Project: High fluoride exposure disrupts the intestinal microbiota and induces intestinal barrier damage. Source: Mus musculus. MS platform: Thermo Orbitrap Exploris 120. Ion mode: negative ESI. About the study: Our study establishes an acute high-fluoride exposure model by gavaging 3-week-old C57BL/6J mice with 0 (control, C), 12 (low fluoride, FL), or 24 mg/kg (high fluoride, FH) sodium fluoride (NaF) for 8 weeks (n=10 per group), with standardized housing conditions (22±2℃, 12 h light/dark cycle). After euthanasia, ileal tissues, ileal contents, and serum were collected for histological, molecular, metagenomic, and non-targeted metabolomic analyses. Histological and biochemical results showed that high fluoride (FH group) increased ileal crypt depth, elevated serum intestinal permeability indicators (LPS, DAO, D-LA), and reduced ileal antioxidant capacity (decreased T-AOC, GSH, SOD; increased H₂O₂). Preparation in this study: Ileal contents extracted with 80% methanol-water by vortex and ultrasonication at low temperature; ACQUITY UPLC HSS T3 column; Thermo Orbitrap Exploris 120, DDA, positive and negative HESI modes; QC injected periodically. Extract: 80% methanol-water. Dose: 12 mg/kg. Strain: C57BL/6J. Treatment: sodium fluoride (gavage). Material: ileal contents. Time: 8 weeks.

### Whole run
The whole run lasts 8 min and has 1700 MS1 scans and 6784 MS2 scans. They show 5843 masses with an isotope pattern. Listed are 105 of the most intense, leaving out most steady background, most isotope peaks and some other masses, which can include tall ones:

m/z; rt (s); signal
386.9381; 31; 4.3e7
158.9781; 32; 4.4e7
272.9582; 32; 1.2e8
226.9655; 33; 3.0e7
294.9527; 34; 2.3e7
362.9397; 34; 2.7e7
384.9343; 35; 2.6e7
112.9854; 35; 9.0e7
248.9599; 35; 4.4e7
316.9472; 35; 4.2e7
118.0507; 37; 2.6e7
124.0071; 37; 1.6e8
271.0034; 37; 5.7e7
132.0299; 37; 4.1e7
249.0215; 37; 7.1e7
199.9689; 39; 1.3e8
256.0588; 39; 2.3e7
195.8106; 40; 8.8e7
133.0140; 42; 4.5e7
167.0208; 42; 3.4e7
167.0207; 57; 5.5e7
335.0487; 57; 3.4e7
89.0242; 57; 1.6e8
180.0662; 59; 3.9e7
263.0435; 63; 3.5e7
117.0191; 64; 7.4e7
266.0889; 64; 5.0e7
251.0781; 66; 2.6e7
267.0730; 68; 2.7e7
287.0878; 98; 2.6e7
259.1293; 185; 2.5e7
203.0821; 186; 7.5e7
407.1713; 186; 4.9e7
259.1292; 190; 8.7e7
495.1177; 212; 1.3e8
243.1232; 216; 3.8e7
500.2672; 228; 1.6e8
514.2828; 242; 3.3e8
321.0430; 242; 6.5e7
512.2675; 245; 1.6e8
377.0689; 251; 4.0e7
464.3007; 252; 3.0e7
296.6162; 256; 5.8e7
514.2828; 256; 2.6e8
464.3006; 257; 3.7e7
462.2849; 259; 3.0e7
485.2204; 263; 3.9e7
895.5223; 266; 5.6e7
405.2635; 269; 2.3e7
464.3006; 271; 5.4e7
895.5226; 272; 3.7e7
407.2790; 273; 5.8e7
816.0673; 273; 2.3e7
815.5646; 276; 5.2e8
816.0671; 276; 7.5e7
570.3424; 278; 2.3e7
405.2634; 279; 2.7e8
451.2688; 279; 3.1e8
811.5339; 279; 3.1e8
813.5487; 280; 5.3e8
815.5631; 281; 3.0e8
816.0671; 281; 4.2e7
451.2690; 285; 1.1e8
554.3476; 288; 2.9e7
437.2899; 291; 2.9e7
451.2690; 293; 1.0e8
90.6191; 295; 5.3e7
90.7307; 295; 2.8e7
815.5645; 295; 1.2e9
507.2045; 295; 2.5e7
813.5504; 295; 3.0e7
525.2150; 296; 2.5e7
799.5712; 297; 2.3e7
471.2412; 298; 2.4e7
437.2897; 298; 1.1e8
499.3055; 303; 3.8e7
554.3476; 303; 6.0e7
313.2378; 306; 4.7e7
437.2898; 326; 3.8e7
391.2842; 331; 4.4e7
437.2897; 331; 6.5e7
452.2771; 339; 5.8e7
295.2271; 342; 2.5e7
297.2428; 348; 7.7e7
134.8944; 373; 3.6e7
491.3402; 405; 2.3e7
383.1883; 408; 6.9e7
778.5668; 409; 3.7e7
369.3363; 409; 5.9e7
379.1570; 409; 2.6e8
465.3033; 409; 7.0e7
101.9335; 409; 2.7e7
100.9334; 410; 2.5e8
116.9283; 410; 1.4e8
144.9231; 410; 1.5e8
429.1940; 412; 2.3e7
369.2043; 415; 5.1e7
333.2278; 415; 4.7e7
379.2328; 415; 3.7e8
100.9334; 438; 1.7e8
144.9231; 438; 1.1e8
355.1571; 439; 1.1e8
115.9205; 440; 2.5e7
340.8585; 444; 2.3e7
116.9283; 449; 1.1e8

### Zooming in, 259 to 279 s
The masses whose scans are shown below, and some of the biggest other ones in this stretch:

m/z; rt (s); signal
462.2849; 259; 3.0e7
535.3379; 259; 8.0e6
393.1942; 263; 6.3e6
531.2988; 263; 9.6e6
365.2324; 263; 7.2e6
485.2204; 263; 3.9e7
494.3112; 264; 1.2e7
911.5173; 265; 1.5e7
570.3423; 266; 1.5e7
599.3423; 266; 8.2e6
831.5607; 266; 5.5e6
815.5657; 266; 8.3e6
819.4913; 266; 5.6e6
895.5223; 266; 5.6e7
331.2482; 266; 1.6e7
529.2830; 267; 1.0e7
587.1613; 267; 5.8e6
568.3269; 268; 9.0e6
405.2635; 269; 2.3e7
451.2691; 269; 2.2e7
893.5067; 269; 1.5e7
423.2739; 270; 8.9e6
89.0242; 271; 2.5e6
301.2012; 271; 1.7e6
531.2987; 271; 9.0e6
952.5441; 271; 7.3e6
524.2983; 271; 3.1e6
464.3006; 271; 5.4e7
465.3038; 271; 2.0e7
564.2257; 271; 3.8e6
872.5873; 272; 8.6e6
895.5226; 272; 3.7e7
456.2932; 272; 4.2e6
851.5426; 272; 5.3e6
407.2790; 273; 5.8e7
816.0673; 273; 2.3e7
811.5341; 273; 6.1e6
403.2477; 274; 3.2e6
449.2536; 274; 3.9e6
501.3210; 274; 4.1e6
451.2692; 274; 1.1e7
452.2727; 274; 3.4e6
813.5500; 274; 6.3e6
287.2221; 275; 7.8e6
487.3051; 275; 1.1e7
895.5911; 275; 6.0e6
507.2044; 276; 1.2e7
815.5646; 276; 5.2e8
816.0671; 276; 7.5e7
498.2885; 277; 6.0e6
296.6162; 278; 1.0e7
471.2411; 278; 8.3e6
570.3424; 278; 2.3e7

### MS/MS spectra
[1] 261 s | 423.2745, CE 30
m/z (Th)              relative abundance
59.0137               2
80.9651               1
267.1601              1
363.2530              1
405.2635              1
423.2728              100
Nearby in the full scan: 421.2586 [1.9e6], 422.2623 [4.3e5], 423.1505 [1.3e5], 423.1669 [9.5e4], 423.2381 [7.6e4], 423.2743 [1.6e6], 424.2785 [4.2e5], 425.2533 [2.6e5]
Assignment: The ion is C24H39O6-. (p = 1.00).
Peaks:
423.2728 = C24H39O6- (precursor)
405.2635 = C24H37O5-
363.2530 = C22H35O4-
267.1601 = C15H23O4-
59.0137 = C2H3O2-

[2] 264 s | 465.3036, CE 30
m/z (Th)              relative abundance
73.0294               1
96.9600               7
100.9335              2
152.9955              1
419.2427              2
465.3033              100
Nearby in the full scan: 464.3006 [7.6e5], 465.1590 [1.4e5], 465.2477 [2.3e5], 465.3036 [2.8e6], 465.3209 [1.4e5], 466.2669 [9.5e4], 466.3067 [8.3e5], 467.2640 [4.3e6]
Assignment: Tentatively cholesterol sulfate, CC(C)CCCC(C)C1CCC2C3CC=C4CC(OS(=O)(=O)O)CCC4(C)C3CCC12C or a related isomer (C27H46O4S, [M-H]-). (p = 0.65).
Ranked candidates for C27H46O4S [M-H]-:
cholesterol sulfate, CC(C)CCCC(C)C1CCC2C3CC=C4CC(OS(=O)(=O)O)CCC4(C)C3CCC12C: 36%
CC(CCC(C)(C)C)C1CCC2C3CC=C4CC(OS(=O)(=O)O)CCC4(C)C3CCC12C: 15%
CC(C)CCCC(C)C1CC2C3CC=C4CC(OS(=O)(=O)O)CCC4(C)C3CCC2(C)C1: 11%
CC(C)CCCC(C)C1CCC2C3CC=C4C(OS(=O)(=O)O)CCCC4(C)C3CCC12C: 6%
CC(C)CCCC(C)C1CCC2C3CC=C4CCCC(OS(=O)(=O)O)C4(C)C3CCC12C: 5%
not listed: 27%
Peaks:
465.3033 = C27H45O4S- (precursor)
96.9600 = HO4S-
73.0294 = C3H5O2-

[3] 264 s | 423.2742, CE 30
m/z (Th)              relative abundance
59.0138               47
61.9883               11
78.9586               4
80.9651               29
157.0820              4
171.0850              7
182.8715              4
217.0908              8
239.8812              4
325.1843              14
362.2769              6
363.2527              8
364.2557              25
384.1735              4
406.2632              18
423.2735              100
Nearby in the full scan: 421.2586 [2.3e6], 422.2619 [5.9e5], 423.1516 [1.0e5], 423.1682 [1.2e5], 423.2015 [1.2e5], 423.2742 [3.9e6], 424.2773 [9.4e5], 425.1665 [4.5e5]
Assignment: The ion is C24H39O6-. This scan alone may not settle the call.

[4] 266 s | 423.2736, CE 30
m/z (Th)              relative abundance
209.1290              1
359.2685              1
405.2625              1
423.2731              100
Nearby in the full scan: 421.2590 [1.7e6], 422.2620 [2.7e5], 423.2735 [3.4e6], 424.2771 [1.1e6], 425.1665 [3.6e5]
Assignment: Best ion formula, uncertain: C24H39O6-. This ion alone may not settle the call.

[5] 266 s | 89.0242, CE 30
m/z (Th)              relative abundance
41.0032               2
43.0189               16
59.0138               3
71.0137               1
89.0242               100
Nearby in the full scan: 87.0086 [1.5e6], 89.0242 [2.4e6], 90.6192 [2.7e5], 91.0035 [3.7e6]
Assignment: The ion is C3H5O3-. May be an in-source fragment. (p = 1.00).
Peaks:
89.0242 = C3H5O3- (precursor)
71.0137 = C3H3O2-
59.0138 = C2H3O2-
43.0189 = C2H3O-
41.0032 = C2HO-

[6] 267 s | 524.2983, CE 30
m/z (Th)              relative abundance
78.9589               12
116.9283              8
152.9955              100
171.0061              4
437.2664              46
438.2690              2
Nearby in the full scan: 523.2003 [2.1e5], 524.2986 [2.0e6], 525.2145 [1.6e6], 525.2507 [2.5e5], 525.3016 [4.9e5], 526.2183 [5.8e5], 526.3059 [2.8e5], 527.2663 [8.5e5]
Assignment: Lipid LPS 18:0 (C24H48NO9P, [M-H]-), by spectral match.
Peaks:
437.2664 = C21H42O7P-
171.0061 = C3H8O6P-
152.9955 = C3H6O5P-
78.9589 = O3P-

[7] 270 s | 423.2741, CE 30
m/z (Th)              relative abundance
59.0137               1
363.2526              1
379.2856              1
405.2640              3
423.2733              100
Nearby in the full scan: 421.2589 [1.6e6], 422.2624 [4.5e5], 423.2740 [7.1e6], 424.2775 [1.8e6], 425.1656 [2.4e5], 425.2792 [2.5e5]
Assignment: The ion is C24H39O6-. (p = 1.00).
Peaks:
423.2733 = C24H39O6- (precursor)
405.2640 = C24H37O5-
379.2856 = C23H39O4-
363.2526 = C22H35O4-
59.0137 = C2H3O2-

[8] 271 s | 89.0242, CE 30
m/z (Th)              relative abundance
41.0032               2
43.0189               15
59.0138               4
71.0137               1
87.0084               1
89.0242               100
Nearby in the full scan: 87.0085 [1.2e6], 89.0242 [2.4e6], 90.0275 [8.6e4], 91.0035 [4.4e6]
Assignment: The ion is C3H5O3-. May be an in-source fragment. (p = 1.00).
Peaks:
89.0242 = C3H5O3- (precursor)
71.0137 = C3H3O2-
59.0138 = C2H3O2-
43.0189 = C2H3O-
41.0032 = C2HO-

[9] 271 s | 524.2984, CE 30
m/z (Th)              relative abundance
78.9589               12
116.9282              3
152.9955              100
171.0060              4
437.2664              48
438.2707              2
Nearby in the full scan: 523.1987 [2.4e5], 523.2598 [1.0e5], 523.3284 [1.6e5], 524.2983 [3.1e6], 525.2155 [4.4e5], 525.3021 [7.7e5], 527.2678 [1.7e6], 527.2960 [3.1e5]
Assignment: LPS 18:0, C24H48NO9P, [M-H]- (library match).
Peaks:
437.2664 = C21H42O7P-
171.0060 = C3H8O6P-
152.9955 = C3H6O5P-
78.9589 = O3P-

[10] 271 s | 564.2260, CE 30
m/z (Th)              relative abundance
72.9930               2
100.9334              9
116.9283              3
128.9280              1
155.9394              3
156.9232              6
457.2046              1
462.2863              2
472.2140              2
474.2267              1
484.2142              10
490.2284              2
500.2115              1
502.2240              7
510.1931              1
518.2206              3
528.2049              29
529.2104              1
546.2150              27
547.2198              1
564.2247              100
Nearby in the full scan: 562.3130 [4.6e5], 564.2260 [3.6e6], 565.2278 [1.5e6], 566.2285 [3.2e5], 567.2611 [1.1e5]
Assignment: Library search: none. Formula candidates: C28H38NO9S-, score 0.26; C31H35ClN3O5-, score 0.22. Precursor loses H2O to 546.2150, 2 H2O to 528.2049.

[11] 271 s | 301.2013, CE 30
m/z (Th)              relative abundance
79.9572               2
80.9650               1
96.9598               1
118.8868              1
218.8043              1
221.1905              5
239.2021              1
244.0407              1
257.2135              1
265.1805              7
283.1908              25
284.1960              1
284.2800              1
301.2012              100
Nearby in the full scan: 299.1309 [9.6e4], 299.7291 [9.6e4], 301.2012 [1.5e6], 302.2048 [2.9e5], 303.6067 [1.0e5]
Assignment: C16H29O5-; most likely C16H30O5 as [M-H]-. No structure assigned. (p = 0.99).
Ranked candidates for C16H30O5 [M-H]-:
5-hydroxyhexadecanedioic acid, O=C(O)CCCCCCCCCCC(O)CCCC(=O)O: 10%
4-hydroxyhexadecanedioic acid, O=C(O)CCCCCCCCCCCC(O)CCC(=O)O: 4%
xi-8-Hydroxyhexadecanedioic acid, O=C(O)CCCCCCCC(O)CCCCCCC(=O)O: 4%
O=C(O)CCCCCCCCCC(O)CCCCC(=O)O (in silico): 4%
xi-7-Hydroxyhexadecanedioic acid, O=C(O)CCCCCCCCC(O)CCCCCC(=O)O: 3%
not listed: 75%
Peaks:
301.2012 = C16H29O5- (precursor)
283.1908 = C16H27O4-
265.1805 = C16H25O3-
239.2021 = C15H27O2-
221.1905 = C15H25O-

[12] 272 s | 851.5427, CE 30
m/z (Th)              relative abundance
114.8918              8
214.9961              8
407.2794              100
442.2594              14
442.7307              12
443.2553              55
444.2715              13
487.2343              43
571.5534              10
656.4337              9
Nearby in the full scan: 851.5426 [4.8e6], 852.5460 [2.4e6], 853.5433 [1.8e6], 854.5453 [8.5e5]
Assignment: The ion is C48H80ClO10-. This ion alone may not settle the call. (p = 0.96).
Peaks:
444.2715 = C23H40O8-•
443.2553 = C24H40ClO5-
407.2794 = C24H39O5-
214.9961 = C5H8ClO7-

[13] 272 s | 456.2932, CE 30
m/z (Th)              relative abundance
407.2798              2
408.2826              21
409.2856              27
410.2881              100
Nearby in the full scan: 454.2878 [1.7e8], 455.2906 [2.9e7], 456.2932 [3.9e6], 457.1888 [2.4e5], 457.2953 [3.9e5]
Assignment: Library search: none. Formula candidates: C28H42NO2S-, score 0.08. Precursor loses CH2O2 to 410.2881.

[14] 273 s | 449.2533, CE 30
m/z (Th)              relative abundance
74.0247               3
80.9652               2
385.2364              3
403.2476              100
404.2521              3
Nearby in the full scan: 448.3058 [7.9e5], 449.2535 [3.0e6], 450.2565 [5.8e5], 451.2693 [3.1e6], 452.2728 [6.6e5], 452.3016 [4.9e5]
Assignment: The ion is C25H37O7-. (p = 0.99).
Peaks:
403.2476 = C24H35O5-

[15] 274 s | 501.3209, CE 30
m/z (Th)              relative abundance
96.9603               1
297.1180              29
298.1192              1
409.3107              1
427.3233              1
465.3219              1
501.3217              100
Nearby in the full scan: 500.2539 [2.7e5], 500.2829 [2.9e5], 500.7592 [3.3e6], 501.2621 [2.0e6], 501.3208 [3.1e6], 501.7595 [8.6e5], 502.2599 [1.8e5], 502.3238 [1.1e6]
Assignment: Best ion formula, uncertain: C30H45O6-. This scan alone may not settle the call. The spectrum may be mixed.

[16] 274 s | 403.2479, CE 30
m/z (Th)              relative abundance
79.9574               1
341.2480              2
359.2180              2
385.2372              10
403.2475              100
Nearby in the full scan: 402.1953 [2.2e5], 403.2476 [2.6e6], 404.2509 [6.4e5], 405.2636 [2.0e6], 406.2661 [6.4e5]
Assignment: Comes out with scan 14, whose fragments include this mass, so it may be a piece formed before the scan. Without that clue: C24H35O5-; most likely C24H36O5 as [M-H]-. No structure assigned. (p = 0.98).
Ranked candidates for C24H36O5 [M-H]-:
7alpha,12alpha-dihydroxy-3-oxochol-4-en-24-oate, CC(CCC(=O)O)C1CCC2C3C(O)CC4=CC(=O)CCC4(C)C3CC(O)C12C: 10%
C=C1C(=CC=C2CCCC3(C)C2CCC3C(C)CC(O)C(=O)O)CC(O)CC1O: 10%
3alpha,11-Dihydroxy-12-oxo-5beta-chol-9(11)-en-24-oic Acid, CC(CCC(=O)O)C1CCC2C3CCC4CC(O)CCC4(C)C3=C(O)C(=O)C12C: 8%
CC(CCC(=O)O)C1CC(=O)C2=C3CCC4CC(O)CCC4(C)C3CC(O)C21C: 7%
3alpha-Hydroxy-1,7-dioxo-5beta-cholan-24-oic Acid, CC(CCC(=O)O)C1CCC2C3C(=O)CC4CC(O)CC(=O)C4(C)C3CCC12C: 5%
not listed: 60%
Peaks:
403.2475 = C24H35O5- (precursor)
385.2372 = C24H33O4-
341.2480 = C23H33O2-

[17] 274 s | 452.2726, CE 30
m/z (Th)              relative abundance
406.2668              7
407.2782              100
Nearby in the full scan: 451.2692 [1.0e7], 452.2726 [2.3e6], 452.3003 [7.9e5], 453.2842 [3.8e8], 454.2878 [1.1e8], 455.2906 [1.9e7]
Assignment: The ion is C25H39O7-. What was isolated is the M+1 isotope of that ion.

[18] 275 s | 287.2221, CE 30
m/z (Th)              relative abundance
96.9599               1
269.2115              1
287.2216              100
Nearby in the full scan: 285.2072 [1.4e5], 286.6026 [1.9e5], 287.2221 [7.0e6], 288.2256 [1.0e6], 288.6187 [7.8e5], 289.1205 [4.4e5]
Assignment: The ion is C16H31O4-.

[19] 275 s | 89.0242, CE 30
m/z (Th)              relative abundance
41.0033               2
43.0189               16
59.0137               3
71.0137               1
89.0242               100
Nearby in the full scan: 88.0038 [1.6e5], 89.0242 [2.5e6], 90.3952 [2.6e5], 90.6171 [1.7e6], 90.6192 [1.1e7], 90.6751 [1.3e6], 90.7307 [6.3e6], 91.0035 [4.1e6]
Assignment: The ion is C3H5O3-. (p = 1.00).
Peaks:
89.0242 = C3H5O3- (precursor)
71.0137 = C3H3O2-
59.0137 = C2H3O2-
43.0189 = C2H3O-
41.0033 = C2HO-

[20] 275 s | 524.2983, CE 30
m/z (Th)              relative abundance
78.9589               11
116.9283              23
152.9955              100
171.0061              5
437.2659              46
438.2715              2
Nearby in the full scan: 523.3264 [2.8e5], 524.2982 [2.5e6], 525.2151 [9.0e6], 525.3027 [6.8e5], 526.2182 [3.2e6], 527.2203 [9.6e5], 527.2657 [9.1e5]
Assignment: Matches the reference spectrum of LPS 18:0: C24H48NO9P, ion [M-H]-.
Peaks:
437.2659 = C21H42O7P-
171.0061 = C3H8O6P-
152.9955 = C3H6O5P-
78.9589 = O3P-

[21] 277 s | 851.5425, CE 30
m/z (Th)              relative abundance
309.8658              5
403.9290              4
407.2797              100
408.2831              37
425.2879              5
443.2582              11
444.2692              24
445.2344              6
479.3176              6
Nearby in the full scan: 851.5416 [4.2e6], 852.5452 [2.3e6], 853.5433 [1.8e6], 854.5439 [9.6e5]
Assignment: The ion is C48H80ClO10-. This ion alone may not settle the call. (p = 0.96).
Peaks:
445.2344 = C23H38ClO6-
443.2582 = C30H35O3-
407.2797 = C24H39O5-

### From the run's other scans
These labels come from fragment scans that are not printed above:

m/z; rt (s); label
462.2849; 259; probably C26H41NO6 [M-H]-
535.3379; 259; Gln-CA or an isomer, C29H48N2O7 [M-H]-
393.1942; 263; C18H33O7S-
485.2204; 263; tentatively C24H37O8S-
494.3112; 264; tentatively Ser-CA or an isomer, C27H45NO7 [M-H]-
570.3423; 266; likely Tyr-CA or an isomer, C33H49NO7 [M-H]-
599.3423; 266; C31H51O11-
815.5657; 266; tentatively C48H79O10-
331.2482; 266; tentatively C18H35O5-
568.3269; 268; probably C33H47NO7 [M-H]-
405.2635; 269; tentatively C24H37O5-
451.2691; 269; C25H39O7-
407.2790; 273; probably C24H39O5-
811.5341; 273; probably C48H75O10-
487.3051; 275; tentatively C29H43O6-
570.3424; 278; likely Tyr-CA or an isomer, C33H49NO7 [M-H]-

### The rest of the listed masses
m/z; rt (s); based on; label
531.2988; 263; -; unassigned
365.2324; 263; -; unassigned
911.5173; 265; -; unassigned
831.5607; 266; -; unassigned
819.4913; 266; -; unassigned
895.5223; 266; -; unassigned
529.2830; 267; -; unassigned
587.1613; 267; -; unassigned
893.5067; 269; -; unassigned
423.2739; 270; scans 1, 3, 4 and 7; C24H39O6-
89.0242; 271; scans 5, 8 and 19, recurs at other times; C3H5O3- (perhaps background, or a peak's tail)
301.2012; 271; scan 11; probably C16H30O5 [M-H]-
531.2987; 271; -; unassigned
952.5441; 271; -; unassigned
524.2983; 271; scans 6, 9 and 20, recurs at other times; putatively LPS 18:0, C24H48NO9P [M-H]- (perhaps background, or a peak's tail)
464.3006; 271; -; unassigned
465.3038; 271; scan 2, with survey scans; probably an isotope peak of 464.3006, and not the ion that its scan alone suggests
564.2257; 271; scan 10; unassigned
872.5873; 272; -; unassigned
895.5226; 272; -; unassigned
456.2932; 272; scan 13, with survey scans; probably an isotope peak of 453.2842
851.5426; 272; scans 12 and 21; probably C48H80ClO10-
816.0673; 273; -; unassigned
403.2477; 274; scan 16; probably C24H36O5 [M-H]-
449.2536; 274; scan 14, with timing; probably [M+HCOO]- of the molecule that gives 403.2477 (C24H36O5)
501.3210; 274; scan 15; tentatively C30H45O6- (the spectrum may be mixed)
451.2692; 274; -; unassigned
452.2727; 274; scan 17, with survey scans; probably an isotope peak of 451.2692
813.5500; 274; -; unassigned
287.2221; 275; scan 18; probably C16H31O4-
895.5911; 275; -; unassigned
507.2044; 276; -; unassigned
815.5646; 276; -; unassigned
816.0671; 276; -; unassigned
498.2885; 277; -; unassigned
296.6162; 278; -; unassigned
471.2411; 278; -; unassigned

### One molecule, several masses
- At 274 s, 2 masses probably come from one molecule, C24H36O5: 403.2477 [M-H]- and 449.2536 [M+HCOO]-.